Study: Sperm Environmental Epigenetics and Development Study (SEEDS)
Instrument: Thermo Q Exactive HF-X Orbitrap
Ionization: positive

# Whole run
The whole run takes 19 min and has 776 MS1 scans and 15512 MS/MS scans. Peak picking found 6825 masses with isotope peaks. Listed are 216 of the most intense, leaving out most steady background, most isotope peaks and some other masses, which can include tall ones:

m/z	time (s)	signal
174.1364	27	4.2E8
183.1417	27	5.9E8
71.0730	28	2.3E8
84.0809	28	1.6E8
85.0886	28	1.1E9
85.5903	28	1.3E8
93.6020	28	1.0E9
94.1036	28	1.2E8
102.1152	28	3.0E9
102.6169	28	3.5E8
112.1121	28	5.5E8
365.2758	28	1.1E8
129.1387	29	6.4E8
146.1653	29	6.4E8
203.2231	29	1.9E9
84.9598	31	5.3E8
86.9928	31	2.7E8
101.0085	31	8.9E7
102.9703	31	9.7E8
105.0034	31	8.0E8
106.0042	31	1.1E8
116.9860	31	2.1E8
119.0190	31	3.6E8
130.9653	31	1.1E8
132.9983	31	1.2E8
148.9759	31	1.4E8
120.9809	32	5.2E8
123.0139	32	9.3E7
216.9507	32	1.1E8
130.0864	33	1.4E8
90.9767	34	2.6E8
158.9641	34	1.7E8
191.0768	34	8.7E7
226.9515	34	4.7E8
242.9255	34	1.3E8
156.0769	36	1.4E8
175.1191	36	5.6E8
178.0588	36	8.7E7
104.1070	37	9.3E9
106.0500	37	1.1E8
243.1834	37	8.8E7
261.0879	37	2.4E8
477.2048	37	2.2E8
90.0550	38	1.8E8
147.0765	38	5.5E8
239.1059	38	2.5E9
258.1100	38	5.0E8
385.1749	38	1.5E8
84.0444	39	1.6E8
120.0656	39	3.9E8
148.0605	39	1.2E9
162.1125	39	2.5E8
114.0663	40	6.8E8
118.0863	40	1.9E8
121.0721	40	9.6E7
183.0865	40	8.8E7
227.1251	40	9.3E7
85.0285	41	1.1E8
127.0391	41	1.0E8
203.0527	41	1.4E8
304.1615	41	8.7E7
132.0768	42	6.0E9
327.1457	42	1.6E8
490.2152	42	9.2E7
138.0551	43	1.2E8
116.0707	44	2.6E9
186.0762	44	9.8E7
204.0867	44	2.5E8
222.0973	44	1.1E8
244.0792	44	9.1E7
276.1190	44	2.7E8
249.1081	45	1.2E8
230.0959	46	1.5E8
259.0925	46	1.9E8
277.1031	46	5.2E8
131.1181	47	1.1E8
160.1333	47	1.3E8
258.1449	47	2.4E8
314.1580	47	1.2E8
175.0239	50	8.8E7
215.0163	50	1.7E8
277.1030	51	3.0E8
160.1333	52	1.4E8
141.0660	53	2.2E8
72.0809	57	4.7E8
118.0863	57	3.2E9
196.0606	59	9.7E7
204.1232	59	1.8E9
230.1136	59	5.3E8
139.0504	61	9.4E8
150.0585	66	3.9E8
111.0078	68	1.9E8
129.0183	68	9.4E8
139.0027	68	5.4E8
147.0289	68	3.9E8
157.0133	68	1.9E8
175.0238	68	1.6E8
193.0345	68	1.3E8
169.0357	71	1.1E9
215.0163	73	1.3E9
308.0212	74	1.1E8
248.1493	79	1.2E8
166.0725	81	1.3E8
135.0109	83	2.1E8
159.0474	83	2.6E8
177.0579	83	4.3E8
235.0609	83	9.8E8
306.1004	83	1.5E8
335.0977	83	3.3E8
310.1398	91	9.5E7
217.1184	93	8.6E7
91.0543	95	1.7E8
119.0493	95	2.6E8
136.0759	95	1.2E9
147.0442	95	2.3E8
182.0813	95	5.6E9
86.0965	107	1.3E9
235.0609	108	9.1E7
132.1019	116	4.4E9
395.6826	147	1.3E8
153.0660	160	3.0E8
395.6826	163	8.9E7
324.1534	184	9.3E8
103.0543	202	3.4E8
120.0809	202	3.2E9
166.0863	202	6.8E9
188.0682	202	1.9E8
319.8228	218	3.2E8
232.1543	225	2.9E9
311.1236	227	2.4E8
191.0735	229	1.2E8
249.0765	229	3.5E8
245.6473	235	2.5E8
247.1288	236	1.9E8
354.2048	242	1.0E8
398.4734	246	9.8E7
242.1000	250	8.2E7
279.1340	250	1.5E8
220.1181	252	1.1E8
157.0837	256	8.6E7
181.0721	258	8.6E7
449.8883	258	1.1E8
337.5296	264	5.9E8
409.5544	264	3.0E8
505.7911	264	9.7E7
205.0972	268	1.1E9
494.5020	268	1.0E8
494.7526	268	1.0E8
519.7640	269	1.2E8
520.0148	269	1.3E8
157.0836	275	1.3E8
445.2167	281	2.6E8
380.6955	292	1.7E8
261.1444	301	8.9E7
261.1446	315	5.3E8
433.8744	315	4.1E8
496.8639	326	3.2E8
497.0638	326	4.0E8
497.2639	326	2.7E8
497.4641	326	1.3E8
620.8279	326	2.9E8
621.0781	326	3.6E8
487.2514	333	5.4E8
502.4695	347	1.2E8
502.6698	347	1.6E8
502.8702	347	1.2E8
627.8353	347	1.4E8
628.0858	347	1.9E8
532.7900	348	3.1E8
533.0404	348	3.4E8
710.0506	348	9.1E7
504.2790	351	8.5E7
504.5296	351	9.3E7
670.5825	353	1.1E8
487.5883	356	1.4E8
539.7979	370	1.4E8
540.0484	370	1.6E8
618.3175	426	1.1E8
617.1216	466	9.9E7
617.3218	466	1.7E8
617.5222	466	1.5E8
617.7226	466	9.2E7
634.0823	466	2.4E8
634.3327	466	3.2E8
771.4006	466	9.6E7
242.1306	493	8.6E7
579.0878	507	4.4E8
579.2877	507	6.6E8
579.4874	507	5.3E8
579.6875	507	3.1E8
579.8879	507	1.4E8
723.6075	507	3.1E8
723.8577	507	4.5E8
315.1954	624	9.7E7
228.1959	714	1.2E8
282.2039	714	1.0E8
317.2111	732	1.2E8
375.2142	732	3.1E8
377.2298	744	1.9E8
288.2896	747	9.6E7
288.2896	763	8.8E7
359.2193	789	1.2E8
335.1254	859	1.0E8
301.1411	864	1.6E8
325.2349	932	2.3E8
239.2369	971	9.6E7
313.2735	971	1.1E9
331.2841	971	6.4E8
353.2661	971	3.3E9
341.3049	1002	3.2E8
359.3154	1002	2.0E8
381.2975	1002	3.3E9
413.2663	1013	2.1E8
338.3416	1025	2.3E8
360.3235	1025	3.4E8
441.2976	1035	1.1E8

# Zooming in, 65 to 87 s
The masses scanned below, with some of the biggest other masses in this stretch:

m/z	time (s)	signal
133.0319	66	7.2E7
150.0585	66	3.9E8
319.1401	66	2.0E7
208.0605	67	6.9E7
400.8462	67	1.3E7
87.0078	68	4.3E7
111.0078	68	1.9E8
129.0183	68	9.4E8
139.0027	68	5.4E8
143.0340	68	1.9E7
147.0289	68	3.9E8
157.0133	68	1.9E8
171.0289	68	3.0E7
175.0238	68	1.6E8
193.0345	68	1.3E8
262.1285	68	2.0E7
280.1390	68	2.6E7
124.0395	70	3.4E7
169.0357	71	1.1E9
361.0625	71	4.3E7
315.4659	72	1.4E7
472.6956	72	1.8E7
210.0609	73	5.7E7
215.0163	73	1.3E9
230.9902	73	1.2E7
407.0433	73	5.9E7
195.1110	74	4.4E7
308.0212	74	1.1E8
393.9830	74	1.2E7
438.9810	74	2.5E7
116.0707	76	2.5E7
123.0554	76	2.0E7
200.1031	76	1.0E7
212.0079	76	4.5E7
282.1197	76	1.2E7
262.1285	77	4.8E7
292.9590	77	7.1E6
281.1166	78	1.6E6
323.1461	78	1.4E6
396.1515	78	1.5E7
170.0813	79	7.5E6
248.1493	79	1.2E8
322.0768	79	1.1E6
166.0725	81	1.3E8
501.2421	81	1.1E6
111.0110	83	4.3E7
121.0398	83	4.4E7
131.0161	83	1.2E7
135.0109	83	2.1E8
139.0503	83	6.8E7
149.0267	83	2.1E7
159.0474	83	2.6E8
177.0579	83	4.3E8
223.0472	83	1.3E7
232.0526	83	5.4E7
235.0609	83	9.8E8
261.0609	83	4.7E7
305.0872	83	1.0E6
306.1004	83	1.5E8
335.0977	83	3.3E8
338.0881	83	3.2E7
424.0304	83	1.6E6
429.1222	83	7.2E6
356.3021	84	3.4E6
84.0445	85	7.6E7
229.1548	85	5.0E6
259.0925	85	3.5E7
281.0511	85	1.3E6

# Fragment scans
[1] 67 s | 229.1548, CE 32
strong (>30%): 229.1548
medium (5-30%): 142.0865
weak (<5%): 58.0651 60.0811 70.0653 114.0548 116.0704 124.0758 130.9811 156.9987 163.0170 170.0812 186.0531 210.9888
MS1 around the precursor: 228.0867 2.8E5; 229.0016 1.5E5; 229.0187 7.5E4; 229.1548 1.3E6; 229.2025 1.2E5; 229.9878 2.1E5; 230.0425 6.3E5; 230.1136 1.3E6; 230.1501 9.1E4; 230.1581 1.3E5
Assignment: Tentatively Tmap, CC(C(=O)N1CCCC1C(=O)[O-])[N+](C)(C)C (C11H21N2O3, [M]+). Confidence 0.69.
Peaks: 58.0651 C3H8N+ loss of C8H13NO3; 60.0811 C3H10N+ loss of C8H11NO3; 70.0653 C4H8N+ loss of C7H13NO3; 114.0548 C5H8NO2+ loss of C6H13NO; 116.0704 C5H10NO2+ loss of C6H11NO; 124.0758 C7H10NO+ loss of C4H11NO2; 142.0865 C7H12NO2+ loss of C4H9NO; 170.0812 C8H12NO3+ loss of C3H9N; 229.1548 C11H21N2O3+ precursor
Candidates for C11H20N2O3 [M]+, with the chance of each: Tmap, CC(C(=O)N1CCCC1C(=O)[O-])[N+](C)(C)C, p=69%; other, p=31%

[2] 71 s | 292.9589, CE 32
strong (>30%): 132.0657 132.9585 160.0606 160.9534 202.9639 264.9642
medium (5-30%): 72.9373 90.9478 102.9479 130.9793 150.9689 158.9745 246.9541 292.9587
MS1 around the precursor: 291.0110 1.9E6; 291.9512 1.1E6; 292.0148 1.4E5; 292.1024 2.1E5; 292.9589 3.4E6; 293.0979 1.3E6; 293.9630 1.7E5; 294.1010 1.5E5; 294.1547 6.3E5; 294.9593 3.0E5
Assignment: Likely inorganic or metal-containing ion. Confidence 0.80.

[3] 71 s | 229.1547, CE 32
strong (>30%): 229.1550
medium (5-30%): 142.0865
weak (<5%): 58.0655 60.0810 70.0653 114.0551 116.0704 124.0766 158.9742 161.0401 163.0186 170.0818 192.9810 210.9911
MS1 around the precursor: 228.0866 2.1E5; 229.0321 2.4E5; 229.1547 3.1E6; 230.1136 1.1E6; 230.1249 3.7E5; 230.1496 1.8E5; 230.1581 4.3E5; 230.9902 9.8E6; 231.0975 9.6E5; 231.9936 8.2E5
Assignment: Tentatively Tmap, CC(C(=O)N1CCCC1C(=O)[O-])[N+](C)(C)C (C11H21N2O3, [M]+). Confidence 0.68.
Peaks: 58.0655 C3H8N+ loss of C8H13NO3; 60.0810 C3H10N+ loss of C8H11NO3; 70.0653 C4H8N+ loss of C7H13NO3; 114.0551 C5H8NO2+ loss of C6H13NO; 116.0704 C5H10NO2+ loss of C6H11NO; 124.0766 C7H10NO+ loss of C4H11NO2; 142.0865 C7H12NO2+ loss of C4H9NO; 170.0818 C8H12NO3+ loss of C3H9N; 229.1550 C11H21N2O3+ precursor
Candidates for C11H20N2O3 [M]+, with the chance of each: Tmap, CC(C(=O)N1CCCC1C(=O)[O-])[N+](C)(C)C, p=68%; other, p=32%

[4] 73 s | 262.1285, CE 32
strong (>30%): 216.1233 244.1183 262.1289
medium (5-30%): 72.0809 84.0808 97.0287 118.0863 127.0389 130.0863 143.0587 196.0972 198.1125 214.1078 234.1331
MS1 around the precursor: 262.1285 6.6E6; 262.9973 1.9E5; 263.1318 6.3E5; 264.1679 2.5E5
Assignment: Composition C11H20NO6+; not identified further. Confidence 1.00.
Peaks: 72.0809 C4H10N+ loss of C7H10O6; 84.0808 C5H10N+ loss of C6H10O6; 97.0287 C5H5O2+ loss of C6H15NO4; 118.0863 C5H12NO2+ loss of C6H8O4; 127.0389 C6H7O3+ loss of C5H13NO3; 130.0863 C6H12NO2+ loss of C5H8O4; 196.0972 C10H14NO3+; 198.1125 C10H16NO3+ loss of CH2O2 + H2O; 214.1078 C10H16NO4+ loss of CH4O2; 216.1233 C10H18NO4+ loss of CH2O2; 234.1331 C10H20NO5+ loss of CO; 244.1183 C11H18NO5+ loss of H2O; 262.1289 C11H20NO6+ precursor

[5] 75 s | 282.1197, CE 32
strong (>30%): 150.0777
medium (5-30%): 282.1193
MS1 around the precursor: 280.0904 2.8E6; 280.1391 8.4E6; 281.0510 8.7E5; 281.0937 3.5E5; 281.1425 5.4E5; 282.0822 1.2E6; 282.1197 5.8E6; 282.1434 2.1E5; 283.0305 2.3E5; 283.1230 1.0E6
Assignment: Composition C11H16N5O4+; not identified further. Confidence 1.00.
Peaks: 150.0777 C6H8N5+ loss of C5H8O4; 282.1193 C11H16N5O4+ precursor

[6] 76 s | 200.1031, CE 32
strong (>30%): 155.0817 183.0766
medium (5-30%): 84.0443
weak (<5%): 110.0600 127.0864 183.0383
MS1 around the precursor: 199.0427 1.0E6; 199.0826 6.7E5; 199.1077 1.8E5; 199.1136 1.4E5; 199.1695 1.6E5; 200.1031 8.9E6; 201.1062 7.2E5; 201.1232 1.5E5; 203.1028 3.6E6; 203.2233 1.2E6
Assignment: Composition C8H14N3O3+; not identified further. Confidence 0.99. Class: Carboxylic acids and derivatives.
Peaks: 84.0443 C4H6NO+ loss of C4H8N2O2; 127.0864 C6H11N2O+ loss of C2H3NO2; 155.0817 C7H11N2O2+ loss of CH3NO; 183.0766 C8H11N2O3+ loss of NH3
Candidates for C8H13N3O3 [M+H]+, with the chance of each: 3-[(2S,5S)-5-methyl-3,6-dioxopiperazin-2-yl]propanamide, CC1NC(=O)C(CCC(N)=O)NC1=O, p=27%; other, p=73%

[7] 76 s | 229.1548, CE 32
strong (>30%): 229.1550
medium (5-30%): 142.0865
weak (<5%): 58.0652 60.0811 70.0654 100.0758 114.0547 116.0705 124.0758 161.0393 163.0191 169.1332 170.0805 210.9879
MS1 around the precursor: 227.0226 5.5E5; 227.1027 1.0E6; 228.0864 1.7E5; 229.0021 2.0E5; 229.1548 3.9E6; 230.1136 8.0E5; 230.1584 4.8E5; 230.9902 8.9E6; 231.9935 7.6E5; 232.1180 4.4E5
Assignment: Tentatively Tmap, CC(C(=O)N1CCCC1C(=O)[O-])[N+](C)(C)C (C11H21N2O3, [M]+). Confidence 0.68. Class: Carboxylic acids and derivatives.
Peaks: 58.0652 C3H8N+ loss of C8H13NO3; 60.0811 C3H10N+ loss of C8H11NO3; 70.0654 C4H8N+ loss of C7H13NO3; 100.0758 C5H10NO+ loss of C6H11NO2; 114.0547 C5H8NO2+ loss of C6H13NO; 116.0705 C5H10NO2+ loss of C6H11NO; 124.0758 C7H10NO+ loss of C4H11NO2; 142.0865 C7H12NO2+ loss of C4H9NO; 169.1332 C9H17N2O+ loss of C2H4O2; 170.0805 C8H12NO3+ loss of C3H9N; 229.1550 C11H21N2O3+ precursor
Candidates for C11H20N2O3 [M]+, with the chance of each: Tmap, CC(C(=O)N1CCCC1C(=O)[O-])[N+](C)(C)C, p=68%; other, p=32%

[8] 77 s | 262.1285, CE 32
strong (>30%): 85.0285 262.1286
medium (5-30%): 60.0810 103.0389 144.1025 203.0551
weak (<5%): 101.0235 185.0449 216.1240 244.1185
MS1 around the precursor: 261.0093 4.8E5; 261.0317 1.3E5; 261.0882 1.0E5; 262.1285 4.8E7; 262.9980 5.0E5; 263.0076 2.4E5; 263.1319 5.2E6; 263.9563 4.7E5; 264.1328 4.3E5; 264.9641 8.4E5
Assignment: C11H19NO6, seen as [M+H]+: CAR 4:1;O2. Compound class: acylcarnitine.
Peaks: 60.0810 C3H10N+; 85.0285 C4H5O2+ loss of C7H15NO4; 101.0235 C4H5O3+ loss of C7H15NO3; 103.0389 C4H7O3+ loss of C7H13NO3; 144.1025 C7H14NO2+ loss of C4H6O4; 185.0449 C8H9O5+; 203.0551 C8H11O6+ loss of C3H9N; 262.1286 C11H20NO6+ precursor

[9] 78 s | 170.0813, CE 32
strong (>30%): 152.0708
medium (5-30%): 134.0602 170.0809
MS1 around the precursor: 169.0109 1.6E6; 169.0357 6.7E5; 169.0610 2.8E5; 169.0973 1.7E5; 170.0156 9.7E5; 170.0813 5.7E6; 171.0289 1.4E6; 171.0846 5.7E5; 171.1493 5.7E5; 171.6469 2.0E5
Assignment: Likely pyridoxine, Cc1ncc(CO)c(CO)c1O (C8H11NO3, [M+H]+). Confidence 0.79.
Peaks: 134.0602 C8H8NO+ loss of 2 H2O; 152.0708 C8H10NO2+ loss of H2O; 170.0809 C8H12NO3+ precursor
Candidates for C8H11NO3 [M+H]+, with the chance of each: pyridoxine, Cc1ncc(CO)c(CO)c1O, p=79%; other, p=21%

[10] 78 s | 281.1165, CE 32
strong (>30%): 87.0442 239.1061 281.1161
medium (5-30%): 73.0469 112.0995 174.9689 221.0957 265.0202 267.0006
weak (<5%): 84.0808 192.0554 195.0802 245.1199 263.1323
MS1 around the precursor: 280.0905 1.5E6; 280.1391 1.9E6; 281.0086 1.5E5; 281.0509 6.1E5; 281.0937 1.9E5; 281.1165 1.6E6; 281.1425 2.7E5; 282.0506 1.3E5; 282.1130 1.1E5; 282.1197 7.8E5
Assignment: Losses from the precursor: C2H2O to 239.1061, C2H4O2 to 221.0957. Low-mass fragments fit 87.0442 C4H7O2+, 84.0808 C5H10N+. Formula: undetermined. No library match.

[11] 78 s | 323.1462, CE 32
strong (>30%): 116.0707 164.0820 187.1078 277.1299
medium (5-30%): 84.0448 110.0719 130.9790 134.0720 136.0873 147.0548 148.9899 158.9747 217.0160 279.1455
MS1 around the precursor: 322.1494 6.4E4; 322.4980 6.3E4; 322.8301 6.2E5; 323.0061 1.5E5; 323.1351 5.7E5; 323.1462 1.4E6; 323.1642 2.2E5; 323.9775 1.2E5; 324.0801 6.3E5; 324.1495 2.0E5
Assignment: Composition C13H19N6O4+; not identified further. This ion alone may not settle the call. Confidence 0.91.
Peaks: 84.0448 C4H6NO+; 110.0719 C5H8N3+; 116.0707 C5H10NO2+; 134.0720 C7H8N3+ loss of C6H11N3O4; 136.0873 C7H10N3+ loss of C6H9N3O4; 147.0548 C8H7N2O+ loss of C5H12N4O3; 164.0820 C8H10N3O+ loss of C5H9N3O3; 187.1078 C8H15N2O3+ loss of C5H4N4O

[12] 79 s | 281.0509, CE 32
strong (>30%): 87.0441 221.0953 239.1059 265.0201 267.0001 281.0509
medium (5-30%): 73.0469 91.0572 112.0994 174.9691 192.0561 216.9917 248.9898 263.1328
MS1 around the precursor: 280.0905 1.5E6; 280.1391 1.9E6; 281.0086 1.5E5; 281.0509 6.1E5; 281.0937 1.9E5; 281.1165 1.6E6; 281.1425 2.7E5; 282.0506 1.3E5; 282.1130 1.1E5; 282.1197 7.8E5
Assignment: Likely siloxane background ion. This scan alone may not settle the call. Confidence 0.93. The spectrum may be mixed.

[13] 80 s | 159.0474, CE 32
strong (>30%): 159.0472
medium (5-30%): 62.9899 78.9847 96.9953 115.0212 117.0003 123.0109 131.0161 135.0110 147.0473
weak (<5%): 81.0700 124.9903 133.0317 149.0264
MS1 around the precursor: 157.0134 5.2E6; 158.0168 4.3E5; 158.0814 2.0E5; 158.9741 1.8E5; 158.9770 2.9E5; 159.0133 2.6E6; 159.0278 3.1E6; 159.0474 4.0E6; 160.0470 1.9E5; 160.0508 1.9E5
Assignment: Ion formula probably C7H11O2S+. This ion alone may not settle the call. Confidence 0.82. The spectrum may be mixed.
Peaks: 62.9899 CH3OS+ loss of C6H8O; 78.9847 CH3O2S+ loss of C6H8; 81.0700 C6H9+ loss of CH2O2S; 115.0212 C5H7OS+ loss of C2H4O; 117.0003 C4H5O2S+ loss of C3H6; 131.0161 C5H7O2S+ loss of C2H4; 133.0317 C5H9O2S+ loss of C2H2; 159.0472 C7H11O2S+ precursor

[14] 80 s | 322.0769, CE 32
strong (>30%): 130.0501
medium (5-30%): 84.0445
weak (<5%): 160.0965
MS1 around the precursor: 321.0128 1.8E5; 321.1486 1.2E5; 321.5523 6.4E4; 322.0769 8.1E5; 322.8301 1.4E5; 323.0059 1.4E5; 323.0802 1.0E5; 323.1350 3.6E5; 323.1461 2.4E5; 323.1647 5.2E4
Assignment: Ion formula probably C11H16NO10+. Confidence 0.77.
Peaks: 84.0445 C4H6NO+; 130.0501 C5H8NO3+ loss of C6H8O7
Candidates for C11H15NO10 [M+H]+, with the chance of each: O=C(O)CCC(NC(=O)C(O)(CC(=O)O)CC(=O)O)C(=O)O, p=9%; NC(CCC(=O)OC(CC(=O)O)(CC(=O)O)C(=O)O)C(=O)O, p=4%; other, p=87%

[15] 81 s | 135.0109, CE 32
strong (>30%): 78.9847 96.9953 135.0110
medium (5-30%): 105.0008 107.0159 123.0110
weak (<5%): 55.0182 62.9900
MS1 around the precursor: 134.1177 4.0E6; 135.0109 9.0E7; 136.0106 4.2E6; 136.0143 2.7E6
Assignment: Ion formula probably C4H7O3S+. Confidence 0.57.
Peaks: 78.9847 CH3O2S+ loss of C3H4O; 96.9953 CH5O3S+ loss of C3H2; 105.0008 C3H5O2S+ loss of CH2O; 107.0159 C3H7O2S+ loss of CO; 135.0110 C4H7O3S+ precursor

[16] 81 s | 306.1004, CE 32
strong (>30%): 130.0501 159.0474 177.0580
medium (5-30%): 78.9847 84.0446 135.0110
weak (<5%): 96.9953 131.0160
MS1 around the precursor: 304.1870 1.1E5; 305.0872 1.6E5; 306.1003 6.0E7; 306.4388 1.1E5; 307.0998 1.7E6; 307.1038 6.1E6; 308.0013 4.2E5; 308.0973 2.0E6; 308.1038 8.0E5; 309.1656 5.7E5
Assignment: Formula C12H19NO6S ([M+H]+), rings plus double bonds: 4. No structure assigned.
Peaks: 78.9847 CH3O2S+; 84.0446 C4H6NO+; 130.0501 C5H8NO3+ loss of C7H12O3S; 135.0110 C4H7O3S+ loss of C8H13NO3; 159.0474 C7H11O2S+ loss of C5H9NO4; 177.0580 C7H13O3S+ loss of C5H7NO3

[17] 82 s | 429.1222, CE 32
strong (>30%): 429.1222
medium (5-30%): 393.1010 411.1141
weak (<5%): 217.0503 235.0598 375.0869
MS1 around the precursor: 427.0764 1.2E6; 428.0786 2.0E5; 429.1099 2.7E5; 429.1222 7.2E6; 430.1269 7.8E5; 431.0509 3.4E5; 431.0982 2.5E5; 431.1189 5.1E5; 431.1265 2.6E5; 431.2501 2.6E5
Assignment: Level 4: C18H15F2N8O3+.
Peaks: 393.1010 C18H11F2N8O+ loss of 2 H2O; 411.1141 C18H13F2N8O2+ loss of H2O; 429.1222 C18H15F2N8O3+ precursor

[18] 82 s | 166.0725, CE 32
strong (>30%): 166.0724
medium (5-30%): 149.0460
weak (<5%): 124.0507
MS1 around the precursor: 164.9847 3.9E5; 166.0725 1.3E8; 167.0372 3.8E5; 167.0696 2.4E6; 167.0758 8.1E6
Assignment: Likely formula C6H7N5O ([M+H]+, ion C6H8N5O+). Confidence 0.98.
Peaks: 124.0507 C5H6N3O+ loss of CH2N2; 149.0460 C6H5N4O+ loss of NH3; 166.0724 C6H8N5O+ precursor
Candidates for C6H7N5O [M+H]+, with the chance of each: 7-MeG, Cn1cnc2nc(N)nc(O)c21, p=36%; 9-Methylguanine, Cn1cnc2c(O)nc(N)nc21, p=12%; other, p=52%

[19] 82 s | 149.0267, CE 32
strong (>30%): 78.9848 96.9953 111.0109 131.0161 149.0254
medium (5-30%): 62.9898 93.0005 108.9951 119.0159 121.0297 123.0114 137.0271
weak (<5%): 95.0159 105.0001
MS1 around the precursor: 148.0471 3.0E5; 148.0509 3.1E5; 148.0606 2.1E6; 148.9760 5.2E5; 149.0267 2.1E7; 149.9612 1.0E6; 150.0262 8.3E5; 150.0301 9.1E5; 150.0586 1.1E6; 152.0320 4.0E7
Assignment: Ion formula probably C5H9O3S+. Confidence 0.51.
Peaks: 62.9898 CH3OS+ loss of C4H6O2; 78.9848 CH3O2S+ loss of C4H6O; 93.0005 C2H5O2S+ loss of C3H4O; 95.0159 C2H7O2S+ loss of C3H2O; 96.9953 CH5O3S+ loss of C4H4; 105.0001 C3H5O2S+ loss of C2H4O; 108.9951 C2H5O3S+ loss of C3H4; 111.0109 C2H7O3S+ loss of C3H2; 119.0159 C4H7O2S+ loss of CH2O; 123.0114 C3H7O3S+ loss of C2H2; 131.0161 C5H7O2S+ loss of H2O; 149.0254 C5H9O3S+ precursor

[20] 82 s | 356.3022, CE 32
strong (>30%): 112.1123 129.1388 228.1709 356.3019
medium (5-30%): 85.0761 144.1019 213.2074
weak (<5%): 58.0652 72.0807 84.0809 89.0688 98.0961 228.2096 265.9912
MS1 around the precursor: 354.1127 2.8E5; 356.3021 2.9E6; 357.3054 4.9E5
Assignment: Tentative formulas, best first: C18H38N5O2+, score 0.68. The first would be C18H37N5O2 as [M+H]+. Assuming C18H38N5O2+: fragments: 228.1709 C11H22N3O2+, 213.2074 C11H25N4+, 144.1019 C7H14NO2+, 129.1388 C7H17N2+, 112.1123 C7H14N+, 98.0961 C6H12N+, 85.0761 C4H9N2+, 84.0809 C5H10N+, 72.0807 C4H10N+. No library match.

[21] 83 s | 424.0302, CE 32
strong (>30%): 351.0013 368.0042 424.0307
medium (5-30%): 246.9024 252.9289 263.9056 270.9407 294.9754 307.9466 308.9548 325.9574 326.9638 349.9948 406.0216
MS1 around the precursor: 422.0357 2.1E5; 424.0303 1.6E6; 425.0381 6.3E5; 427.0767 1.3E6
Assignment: Likely inorganic or metal-containing ion. Confidence 0.80.

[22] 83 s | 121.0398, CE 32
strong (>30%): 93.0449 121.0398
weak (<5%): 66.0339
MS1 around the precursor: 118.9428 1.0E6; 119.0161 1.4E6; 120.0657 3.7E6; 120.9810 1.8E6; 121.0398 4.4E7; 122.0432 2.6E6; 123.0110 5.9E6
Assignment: Composition C6H5N2O+; not identified further. Confidence 1.00.
Peaks: 66.0339 C4H4N+ loss of C2HNO; 93.0449 C5H5N2+ loss of CO; 121.0398 C6H5N2O+ precursor
Candidates for C6H4N2O [M+H]+, with the chance of each: 2-formylpyrrole-1-carbonitrile, N#Cn1cccc1C=O, p=4%; pyrrolo[1,2-a]imidazol-5-one, O=C1C=Cc2nccn21, p=4%; 5-formyl-1H-pyrrole-2-carbonitrile, N#Cc1ccc(C=O)[nH]1, p=4%; other, p=88%

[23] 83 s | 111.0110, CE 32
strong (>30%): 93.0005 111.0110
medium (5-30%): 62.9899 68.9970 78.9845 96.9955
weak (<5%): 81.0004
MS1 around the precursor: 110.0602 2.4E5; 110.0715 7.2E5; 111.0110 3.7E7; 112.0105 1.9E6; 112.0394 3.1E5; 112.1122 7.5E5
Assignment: Likely formula C2H6O3S ([M+H]+, ion C2H7O3S+). Confidence 0.94.
Peaks: 62.9899 CH3OS+ loss of CH4O2; 78.9845 CH3O2S+ loss of CH4O; 81.0004 CH5O2S+ loss of CH2O; 93.0005 C2H5O2S+ loss of H2O; 96.9955 CH5O3S+ loss of CH2; 111.0110 C2H7O3S+ precursor

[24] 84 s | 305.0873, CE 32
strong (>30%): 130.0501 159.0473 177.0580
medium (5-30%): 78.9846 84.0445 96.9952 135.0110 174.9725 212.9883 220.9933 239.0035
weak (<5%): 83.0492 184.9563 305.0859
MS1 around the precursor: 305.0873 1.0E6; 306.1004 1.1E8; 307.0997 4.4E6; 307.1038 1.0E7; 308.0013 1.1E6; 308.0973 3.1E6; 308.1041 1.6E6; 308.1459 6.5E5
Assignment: Low-mass fragments fit 130.0501 C5H8NO3+, 84.0445 C4H6NO+. Formula: undetermined. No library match.

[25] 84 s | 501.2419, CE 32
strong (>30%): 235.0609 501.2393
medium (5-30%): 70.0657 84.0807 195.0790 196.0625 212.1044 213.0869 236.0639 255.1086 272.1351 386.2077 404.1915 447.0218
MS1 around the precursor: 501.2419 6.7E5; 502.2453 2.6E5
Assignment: Likely formula C19H32N8O8 ([M+H]+, ion C19H33N8O8+). Confidence 0.93. Class: Polypeptides. This scan alone may not settle the call.
Peaks: 70.0657 C4H8N+; 84.0807 C5H10N+; 196.0625 C10H6N5+; 213.0869 C9H13N2O4+; 501.2393 C19H33N8O8+ precursor
Candidates for C19H32N8O8 [M+H]+, with the chance of each: N=C(N)NCCCC(NC(=O)C(N)CC(=O)O)C(=O)NC(CC(N)=O)C(=O)N1CCCC1C(=O)O (in silico), p=19%; other, p=81%

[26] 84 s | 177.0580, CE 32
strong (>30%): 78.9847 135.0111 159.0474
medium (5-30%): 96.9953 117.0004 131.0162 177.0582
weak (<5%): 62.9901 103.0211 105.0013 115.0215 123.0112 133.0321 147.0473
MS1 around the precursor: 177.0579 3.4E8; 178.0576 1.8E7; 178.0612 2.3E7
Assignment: Ion formula probably C7H13O3S+. Confidence 0.83.
Peaks: 78.9847 CH3O2S+ loss of C6H10O; 96.9953 CH5O3S+ loss of C6H8; 117.0004 C4H5O2S+ loss of C3H8O; 131.0162 C5H7O2S+ loss of C2H6O; 133.0321 C5H9O2S+ loss of C2H4O; 135.0111 C4H7O3S+ loss of C3H6; 159.0474 C7H11O2S+ loss of H2O; 177.0582 C7H13O3S+ precursor

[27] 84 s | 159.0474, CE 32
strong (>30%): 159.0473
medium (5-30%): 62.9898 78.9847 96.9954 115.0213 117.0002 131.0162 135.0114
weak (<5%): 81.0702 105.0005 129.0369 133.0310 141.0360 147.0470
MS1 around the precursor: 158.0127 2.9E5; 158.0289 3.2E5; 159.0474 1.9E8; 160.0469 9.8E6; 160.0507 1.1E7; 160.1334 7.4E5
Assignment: Appears at about the same time as scan 16, whose fragments include this mass, so it may be a piece broken off in the ion source. From this scan alone: Ion formula probably C7H11O2S+. This ion alone may not settle the call. Confidence 0.82.
Peaks: 62.9898 CH3OS+ loss of C6H8O; 78.9847 CH3O2S+ loss of C6H8; 81.0702 C6H9+ loss of CH2O2S; 105.0005 C3H5O2S+ loss of C4H6; 115.0213 C5H7OS+ loss of C2H4O; 117.0002 C4H5O2S+ loss of C3H6; 129.0369 C6H9OS+ loss of CH2O; 131.0162 C5H7O2S+ loss of C2H4; 133.0310 C5H9O2S+ loss of C2H2; 159.0473 C7H11O2S+ precursor

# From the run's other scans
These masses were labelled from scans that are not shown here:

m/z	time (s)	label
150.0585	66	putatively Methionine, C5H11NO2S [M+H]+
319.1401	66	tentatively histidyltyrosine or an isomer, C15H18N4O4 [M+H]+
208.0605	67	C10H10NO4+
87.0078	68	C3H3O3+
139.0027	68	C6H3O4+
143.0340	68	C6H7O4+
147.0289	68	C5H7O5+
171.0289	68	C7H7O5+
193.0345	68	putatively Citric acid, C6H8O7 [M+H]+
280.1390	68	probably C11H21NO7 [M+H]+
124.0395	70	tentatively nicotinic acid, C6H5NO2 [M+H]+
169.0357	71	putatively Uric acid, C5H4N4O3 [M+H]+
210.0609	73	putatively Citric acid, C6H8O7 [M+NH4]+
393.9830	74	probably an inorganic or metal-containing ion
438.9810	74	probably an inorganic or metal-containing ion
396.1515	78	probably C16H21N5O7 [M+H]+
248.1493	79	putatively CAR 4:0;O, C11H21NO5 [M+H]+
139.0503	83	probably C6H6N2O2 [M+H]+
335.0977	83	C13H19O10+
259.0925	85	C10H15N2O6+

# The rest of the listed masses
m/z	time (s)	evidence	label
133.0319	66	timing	probably [M+H-NH3]+ of the molecule that gives 150.0585 (putatively Methionine)
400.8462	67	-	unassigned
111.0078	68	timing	probably [M+H-2H2O]+ of the molecule that gives 147.0289 (C5H6O5)
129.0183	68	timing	probably [M+H-H2O]+ of the molecule that gives 147.0289 (C5H6O5)
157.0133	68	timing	probably [M+H-2H2O]+ of the molecule that gives 193.0345 (putatively Citric acid)
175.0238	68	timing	probably [M+H-H2O]+ of the molecule that gives 193.0345 (putatively Citric acid)
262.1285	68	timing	probably [M+H-H2O]+ of the molecule that gives 280.1390 (C11H21NO7)
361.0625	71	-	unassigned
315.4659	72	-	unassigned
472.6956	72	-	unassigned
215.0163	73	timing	probably [M+Na]+ of the molecule that gives 210.0609 (putatively Citric acid)
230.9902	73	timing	probably [M+K]+ of the molecule that gives 210.0609 (putatively Citric acid)
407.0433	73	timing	probably [2M+Na]+ of the molecule that gives 210.0609 (putatively Citric acid)
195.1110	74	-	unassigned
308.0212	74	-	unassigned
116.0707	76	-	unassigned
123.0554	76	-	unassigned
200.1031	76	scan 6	C8H14N3O3+
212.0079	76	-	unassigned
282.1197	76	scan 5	C11H16N5O4+
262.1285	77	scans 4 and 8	putatively CAR 4:1;O2, C11H19NO6 [M+H]+
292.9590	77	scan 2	probably an inorganic or metal-containing ion
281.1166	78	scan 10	unassigned
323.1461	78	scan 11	probably C13H19N6O4+
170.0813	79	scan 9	likely pyridoxine, C8H11NO3 [M+H]+
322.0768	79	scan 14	tentatively C11H16NO10+
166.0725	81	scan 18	probably C6H7N5O [M+H]+
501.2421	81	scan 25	probably C19H32N8O8 [M+H]+
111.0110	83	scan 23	probably C2H6O3S [M+H]+
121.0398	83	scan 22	C6H5N2O+
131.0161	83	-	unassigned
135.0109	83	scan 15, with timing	C4H7O3S+, probably an in-source fragment of the molecule that gives 177.0579 (tentatively C7H13O3S+)
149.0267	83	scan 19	tentatively C5H9O3S+
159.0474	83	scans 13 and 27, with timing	C7H11O2S+, probably an in-source fragment of the molecule that gives 177.0579 (tentatively C7H13O3S+)
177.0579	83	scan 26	tentatively C7H13O3S+
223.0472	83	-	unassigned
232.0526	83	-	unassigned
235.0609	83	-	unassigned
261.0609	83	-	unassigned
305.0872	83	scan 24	unassigned
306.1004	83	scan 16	probably C12H19NO6S [M+H]+
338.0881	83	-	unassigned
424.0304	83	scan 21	probably an inorganic or metal-containing ion
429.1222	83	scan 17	C18H15F2N8O3+
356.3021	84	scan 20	unassigned
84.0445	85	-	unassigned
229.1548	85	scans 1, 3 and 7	tentatively Tmap, C11H21N2O3 [M]+
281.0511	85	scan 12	probably a siloxane background ion

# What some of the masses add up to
- At 66 s, 2 masses probably come from one molecule, putatively Methionine (C5H11NO2S): 150.0585 [M+H]+ and 133.0319 [M+H-NH3]+.
- At 68 s, 3 masses probably come from one molecule, putatively Citric acid (C6H8O7): 193.0345 [M+H]+, 175.0238 [M+H-H2O]+ and 157.0133 [M+H-2H2O]+.
- At 68 s, 2 masses probably come from one molecule, C11H21NO7: 280.1390 [M+H]+ and 262.1285 [M+H-H2O]+.
- At 68 s, 3 masses probably come from one molecule, C5H6O5: 147.0289 [M+H]+, 129.0183 [M+H-H2O]+ and 111.0078 [M+H-2H2O]+.
- At 73 s, 4 masses probably come from one molecule, putatively Citric acid (C6H8O7): 210.0609 [M+NH4]+, 215.0163 [M+Na]+, 230.9902 [M+K]+ and 407.0433 [2M+Na]+.